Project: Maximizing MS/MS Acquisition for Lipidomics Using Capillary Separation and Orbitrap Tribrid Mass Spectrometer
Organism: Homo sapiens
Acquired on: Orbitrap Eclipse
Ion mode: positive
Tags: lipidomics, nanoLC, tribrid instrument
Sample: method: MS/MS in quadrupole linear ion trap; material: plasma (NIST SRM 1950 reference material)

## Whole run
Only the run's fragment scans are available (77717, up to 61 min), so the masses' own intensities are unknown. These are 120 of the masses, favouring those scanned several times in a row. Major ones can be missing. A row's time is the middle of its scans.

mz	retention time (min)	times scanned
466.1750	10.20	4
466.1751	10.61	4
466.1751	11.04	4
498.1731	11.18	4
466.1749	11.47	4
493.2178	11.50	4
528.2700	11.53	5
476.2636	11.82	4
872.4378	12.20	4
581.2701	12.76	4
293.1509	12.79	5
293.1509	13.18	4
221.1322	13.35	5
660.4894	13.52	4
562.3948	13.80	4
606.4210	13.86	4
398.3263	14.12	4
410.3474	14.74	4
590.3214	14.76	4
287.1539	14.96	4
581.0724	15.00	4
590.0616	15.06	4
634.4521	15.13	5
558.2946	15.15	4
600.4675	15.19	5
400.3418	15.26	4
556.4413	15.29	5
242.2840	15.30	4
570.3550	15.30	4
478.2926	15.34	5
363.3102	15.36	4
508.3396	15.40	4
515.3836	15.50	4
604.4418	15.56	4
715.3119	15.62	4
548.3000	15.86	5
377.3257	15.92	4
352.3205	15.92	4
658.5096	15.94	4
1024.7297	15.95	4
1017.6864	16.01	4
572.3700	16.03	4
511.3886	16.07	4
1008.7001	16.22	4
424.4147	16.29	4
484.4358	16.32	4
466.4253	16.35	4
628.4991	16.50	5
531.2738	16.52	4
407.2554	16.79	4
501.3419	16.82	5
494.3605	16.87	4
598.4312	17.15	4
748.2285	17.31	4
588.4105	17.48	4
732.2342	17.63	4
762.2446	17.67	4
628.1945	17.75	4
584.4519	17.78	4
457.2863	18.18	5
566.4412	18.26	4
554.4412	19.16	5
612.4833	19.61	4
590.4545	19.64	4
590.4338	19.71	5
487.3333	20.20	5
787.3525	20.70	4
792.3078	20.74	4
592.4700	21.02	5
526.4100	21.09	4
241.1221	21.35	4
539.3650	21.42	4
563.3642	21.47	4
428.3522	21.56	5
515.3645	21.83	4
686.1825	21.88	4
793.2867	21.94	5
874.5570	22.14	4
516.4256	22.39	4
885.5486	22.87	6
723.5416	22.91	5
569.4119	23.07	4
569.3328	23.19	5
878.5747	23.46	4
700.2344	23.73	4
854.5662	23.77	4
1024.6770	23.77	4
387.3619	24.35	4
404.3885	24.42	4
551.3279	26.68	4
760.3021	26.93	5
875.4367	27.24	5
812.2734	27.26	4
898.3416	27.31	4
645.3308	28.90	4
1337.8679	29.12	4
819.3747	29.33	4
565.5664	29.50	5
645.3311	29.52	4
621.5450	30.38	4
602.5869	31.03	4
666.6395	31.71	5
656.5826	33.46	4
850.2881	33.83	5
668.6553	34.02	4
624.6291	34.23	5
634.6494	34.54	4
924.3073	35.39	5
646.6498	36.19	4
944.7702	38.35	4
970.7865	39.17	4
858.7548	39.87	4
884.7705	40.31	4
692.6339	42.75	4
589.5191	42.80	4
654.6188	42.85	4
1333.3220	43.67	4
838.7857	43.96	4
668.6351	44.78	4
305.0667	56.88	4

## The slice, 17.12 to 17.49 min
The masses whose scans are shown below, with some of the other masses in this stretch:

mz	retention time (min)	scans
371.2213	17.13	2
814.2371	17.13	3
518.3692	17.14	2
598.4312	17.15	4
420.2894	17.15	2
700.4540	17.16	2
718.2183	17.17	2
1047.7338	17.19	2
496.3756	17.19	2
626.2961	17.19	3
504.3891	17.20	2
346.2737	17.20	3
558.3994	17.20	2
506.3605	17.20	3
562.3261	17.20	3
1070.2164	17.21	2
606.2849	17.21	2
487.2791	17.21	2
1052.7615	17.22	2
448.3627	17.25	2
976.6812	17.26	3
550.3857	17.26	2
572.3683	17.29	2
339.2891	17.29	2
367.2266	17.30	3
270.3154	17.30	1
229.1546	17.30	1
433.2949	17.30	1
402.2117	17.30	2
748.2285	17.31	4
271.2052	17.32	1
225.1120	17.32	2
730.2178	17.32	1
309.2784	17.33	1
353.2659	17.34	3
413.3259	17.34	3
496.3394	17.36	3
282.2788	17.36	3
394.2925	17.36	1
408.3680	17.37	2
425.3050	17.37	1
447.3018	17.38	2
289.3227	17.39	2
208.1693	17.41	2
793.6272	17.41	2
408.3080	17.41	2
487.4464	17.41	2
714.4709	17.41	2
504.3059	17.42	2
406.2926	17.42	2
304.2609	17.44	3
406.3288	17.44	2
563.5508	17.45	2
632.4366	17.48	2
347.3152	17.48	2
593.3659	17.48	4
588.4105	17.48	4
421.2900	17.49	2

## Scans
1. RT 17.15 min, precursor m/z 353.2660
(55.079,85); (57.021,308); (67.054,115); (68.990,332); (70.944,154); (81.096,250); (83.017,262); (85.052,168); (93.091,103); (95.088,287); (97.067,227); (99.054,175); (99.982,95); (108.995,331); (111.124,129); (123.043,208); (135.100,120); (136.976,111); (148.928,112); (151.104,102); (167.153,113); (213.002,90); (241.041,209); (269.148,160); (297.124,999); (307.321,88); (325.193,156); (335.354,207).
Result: No formula scored well. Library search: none.

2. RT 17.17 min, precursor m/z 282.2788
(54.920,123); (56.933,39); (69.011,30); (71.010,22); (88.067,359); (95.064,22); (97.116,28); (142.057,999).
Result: Ion formula probably C18H36NO+. A better scan would help confirm this. Much of the strong signal is not assigned to this ion.

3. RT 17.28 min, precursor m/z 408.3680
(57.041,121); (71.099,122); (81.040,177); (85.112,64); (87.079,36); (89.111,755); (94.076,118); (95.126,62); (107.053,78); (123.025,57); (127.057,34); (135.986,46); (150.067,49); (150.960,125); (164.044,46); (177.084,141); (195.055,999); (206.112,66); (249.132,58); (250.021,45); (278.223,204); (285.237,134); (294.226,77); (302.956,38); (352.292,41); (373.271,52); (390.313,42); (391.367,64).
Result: The ion is C22H50NO5+. A better scan would help confirm this. Much of the strong signal is not assigned to this ion.

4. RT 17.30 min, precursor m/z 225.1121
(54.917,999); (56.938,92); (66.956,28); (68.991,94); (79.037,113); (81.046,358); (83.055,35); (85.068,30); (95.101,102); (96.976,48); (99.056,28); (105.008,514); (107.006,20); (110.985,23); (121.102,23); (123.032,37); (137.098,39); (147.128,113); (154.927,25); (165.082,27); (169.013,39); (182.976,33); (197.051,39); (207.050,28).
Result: The ion is C12H17O4+. A better scan would help confirm this. Much of the strong signal is not assigned to this ion.

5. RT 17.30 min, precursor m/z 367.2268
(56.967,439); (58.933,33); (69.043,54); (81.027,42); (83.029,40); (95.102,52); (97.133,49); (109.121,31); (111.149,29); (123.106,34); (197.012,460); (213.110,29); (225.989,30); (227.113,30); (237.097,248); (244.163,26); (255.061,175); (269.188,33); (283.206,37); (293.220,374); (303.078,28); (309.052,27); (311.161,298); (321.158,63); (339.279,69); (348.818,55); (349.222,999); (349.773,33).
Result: Ion formula probably C24H31O3+. Much of the strong signal is not assigned to this ion.

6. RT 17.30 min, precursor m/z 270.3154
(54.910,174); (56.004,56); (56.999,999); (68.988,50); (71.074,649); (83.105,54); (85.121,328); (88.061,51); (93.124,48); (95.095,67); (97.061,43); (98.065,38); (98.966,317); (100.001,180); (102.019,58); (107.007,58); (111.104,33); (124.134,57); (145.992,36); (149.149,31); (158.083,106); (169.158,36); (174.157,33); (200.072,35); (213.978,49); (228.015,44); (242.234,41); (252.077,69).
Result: Ion formula probably C18H40N+.

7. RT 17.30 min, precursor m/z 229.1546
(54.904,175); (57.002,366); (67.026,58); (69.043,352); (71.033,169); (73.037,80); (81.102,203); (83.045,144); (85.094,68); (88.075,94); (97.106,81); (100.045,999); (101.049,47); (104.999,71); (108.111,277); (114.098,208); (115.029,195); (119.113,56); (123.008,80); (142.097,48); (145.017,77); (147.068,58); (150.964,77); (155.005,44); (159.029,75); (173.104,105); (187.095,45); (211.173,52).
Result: Ion formula probably C11H21N2O3+. A better scan would help confirm this. Much of the strong signal is not assigned to this ion.

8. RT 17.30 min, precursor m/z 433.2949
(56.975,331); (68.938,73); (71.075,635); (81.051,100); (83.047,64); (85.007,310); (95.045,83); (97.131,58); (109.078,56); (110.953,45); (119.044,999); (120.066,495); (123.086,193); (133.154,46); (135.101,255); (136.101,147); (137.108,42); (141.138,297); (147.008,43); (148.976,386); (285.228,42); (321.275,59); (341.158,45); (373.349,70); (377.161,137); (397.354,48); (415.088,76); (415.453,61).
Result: Ion formula probably C26H41O5+. Another ion of the same compound would help confirm this. Much of the strong signal is not assigned to this ion.

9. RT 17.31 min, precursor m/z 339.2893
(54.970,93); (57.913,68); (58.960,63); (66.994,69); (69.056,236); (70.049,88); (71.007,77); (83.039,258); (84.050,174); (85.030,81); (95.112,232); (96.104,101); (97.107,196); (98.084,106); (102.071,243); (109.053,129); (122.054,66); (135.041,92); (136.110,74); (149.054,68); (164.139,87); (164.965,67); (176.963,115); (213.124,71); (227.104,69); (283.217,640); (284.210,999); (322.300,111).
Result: The ion is C21H39O3+. A better scan would help confirm this. Much of the strong signal is not assigned to this ion.

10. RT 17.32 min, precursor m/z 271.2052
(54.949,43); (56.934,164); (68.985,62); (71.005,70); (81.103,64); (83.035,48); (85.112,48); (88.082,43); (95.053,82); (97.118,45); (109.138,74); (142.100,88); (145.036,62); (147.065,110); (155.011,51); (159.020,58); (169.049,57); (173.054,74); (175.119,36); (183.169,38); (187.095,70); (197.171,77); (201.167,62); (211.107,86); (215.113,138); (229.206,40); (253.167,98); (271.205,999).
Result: No formula scored well. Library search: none.

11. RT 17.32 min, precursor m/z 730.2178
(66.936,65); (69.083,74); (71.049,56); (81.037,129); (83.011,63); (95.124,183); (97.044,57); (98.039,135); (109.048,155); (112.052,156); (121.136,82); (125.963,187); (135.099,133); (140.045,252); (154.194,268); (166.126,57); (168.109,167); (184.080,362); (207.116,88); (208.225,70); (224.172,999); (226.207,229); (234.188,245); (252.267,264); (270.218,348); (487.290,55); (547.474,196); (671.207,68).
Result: No formula scored well. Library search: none.

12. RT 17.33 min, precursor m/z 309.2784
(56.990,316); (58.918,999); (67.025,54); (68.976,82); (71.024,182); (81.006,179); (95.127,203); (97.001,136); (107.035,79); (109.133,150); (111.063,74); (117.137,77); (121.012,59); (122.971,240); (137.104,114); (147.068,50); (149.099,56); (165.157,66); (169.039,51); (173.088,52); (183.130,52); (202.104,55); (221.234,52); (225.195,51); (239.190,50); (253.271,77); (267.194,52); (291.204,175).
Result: No formula scored well. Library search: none.

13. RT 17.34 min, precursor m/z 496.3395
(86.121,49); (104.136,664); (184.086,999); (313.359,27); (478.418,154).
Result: Ion formula probably C24H51NO7P+. (p = 0.65)

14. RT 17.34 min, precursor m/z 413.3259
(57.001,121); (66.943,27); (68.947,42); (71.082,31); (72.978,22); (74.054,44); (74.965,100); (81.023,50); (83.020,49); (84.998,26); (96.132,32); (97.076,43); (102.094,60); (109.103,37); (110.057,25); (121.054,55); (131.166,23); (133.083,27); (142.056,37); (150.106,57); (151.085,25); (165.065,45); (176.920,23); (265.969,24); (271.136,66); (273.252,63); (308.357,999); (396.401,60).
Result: The ion is C24H45O5+. A better scan would help confirm this. Much of the strong signal is not assigned to this ion.

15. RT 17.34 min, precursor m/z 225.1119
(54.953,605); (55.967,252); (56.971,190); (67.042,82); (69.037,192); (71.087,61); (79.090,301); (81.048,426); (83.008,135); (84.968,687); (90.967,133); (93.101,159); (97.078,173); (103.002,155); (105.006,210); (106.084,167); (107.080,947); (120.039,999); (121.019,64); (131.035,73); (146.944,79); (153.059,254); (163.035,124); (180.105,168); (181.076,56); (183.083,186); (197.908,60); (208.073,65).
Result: The ion is C12H17O4+. A better scan would help confirm this. Much of the strong signal is not assigned to this ion.

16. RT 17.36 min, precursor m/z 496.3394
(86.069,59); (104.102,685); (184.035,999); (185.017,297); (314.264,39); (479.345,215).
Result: The ion is C24H51NO7P+. Much of the strong signal is not assigned to this ion.

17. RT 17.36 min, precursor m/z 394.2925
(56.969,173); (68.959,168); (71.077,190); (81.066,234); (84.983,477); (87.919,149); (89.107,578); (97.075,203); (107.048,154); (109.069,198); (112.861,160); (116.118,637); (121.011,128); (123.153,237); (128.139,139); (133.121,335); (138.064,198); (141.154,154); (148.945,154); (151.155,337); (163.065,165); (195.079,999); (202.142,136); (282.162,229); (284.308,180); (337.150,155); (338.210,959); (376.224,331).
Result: No formula scored well. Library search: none.

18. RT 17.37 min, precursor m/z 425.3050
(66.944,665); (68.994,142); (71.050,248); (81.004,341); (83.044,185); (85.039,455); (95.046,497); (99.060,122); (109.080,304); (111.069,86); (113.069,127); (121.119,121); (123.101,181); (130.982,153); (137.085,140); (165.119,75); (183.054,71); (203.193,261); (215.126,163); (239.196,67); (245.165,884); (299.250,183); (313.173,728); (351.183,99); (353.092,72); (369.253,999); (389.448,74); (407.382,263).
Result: No formula scored well. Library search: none.

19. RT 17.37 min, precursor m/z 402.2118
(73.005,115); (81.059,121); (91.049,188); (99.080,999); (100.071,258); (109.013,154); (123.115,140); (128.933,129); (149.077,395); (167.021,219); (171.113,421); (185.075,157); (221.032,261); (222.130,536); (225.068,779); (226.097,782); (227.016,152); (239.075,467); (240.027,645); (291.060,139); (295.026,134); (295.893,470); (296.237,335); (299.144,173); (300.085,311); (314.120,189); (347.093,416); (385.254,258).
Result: Likely siloxane background ion. A better scan would help confirm this. (p = 0.93)

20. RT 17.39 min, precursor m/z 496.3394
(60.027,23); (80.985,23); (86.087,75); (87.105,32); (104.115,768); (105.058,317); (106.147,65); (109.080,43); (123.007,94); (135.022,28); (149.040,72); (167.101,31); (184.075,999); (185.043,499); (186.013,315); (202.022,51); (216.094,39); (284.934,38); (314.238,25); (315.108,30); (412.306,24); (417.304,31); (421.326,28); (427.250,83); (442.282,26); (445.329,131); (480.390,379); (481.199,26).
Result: Ion formula probably C24H51NO7P+.

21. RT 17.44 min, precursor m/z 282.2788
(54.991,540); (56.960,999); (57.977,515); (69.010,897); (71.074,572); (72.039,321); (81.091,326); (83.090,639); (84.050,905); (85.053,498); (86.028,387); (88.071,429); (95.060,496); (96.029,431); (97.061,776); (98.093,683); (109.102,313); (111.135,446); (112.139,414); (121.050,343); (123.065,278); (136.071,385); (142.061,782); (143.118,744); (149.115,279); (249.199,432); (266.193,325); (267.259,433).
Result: Ion formula probably C18H36NO+. A better scan would help confirm this. Much of the strong signal is not assigned to this ion.

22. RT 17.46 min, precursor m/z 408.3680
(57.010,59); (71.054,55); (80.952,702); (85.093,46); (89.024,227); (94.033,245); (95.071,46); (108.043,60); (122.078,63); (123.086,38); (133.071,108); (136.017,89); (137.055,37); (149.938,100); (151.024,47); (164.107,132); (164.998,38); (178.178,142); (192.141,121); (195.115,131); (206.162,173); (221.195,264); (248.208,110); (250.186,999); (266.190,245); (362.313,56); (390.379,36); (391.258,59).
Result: Ion formula probably C22H50NO5+. A better scan would help confirm this. Much of the strong signal is not assigned to this ion.

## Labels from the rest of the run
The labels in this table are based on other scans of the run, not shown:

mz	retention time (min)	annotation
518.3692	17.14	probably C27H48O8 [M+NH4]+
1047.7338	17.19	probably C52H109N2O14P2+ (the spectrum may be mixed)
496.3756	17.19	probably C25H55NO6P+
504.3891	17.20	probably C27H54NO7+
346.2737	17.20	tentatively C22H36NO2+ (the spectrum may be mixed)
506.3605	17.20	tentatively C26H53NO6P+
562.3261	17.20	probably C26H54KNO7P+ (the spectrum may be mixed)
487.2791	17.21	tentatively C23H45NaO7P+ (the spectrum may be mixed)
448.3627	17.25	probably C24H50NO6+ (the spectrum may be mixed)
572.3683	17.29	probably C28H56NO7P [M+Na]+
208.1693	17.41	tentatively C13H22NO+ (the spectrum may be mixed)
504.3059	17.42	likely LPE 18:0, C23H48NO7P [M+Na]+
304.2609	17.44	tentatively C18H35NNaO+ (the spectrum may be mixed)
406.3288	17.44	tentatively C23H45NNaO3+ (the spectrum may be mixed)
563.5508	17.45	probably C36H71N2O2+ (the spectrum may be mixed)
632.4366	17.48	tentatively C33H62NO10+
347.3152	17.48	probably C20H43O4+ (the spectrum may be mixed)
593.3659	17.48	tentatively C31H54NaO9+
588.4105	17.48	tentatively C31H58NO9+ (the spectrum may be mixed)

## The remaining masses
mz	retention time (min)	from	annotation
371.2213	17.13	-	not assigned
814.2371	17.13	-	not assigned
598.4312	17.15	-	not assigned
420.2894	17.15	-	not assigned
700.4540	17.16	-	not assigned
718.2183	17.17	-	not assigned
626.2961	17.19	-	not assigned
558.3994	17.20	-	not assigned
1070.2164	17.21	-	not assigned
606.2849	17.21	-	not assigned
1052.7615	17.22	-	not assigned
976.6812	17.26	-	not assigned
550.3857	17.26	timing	probably [M+H]+ of the molecule that gives 572.3683 (C28H56NO7P)
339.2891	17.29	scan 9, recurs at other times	probably C21H39O3+ (the spectrum may be mixed) (perhaps background, or a peak's tail)
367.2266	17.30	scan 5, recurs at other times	tentatively C24H31O3+ (the spectrum may be mixed) (perhaps background, or a peak's tail)
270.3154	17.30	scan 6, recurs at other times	tentatively C18H40N+ (perhaps background, or a peak's tail)
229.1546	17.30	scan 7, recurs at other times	tentatively C11H21N2O3+ (the spectrum may be mixed) (perhaps background, or a peak's tail)
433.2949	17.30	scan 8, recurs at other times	tentatively C26H41O5+ (the spectrum may be mixed) (perhaps background, or a peak's tail)
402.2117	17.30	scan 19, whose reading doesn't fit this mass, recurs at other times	not assigned (perhaps background, or a peak's tail)
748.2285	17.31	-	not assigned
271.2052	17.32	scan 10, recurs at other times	not assigned (perhaps background, or a peak's tail)
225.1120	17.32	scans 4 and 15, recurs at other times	probably C12H17O4+ (the spectrum may be mixed) (perhaps background, or a peak's tail)
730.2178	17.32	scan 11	not assigned
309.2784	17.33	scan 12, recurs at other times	not assigned (perhaps background, or a peak's tail)
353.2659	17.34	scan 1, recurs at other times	not assigned (perhaps background, or a peak's tail)
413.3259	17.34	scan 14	probably C24H45O5+ (the spectrum may be mixed)
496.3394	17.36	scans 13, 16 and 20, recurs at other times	tentatively C24H51NO7P+ (perhaps background, or a peak's tail)
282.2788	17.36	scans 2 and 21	tentatively C18H36NO+ (the spectrum may be mixed)
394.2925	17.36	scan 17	not assigned
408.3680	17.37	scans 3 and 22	probably C22H50NO5+ (the spectrum may be mixed)
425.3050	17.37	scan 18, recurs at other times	not assigned (perhaps background, or a peak's tail)
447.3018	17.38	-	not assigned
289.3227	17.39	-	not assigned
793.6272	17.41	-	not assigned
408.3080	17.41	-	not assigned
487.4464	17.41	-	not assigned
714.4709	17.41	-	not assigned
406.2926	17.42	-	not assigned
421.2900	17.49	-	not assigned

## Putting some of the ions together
- At 17.29 min, 2 masses probably come from one molecule, C28H56NO7P: 572.3683 [M+Na]+ and 550.3857 [M+H]+.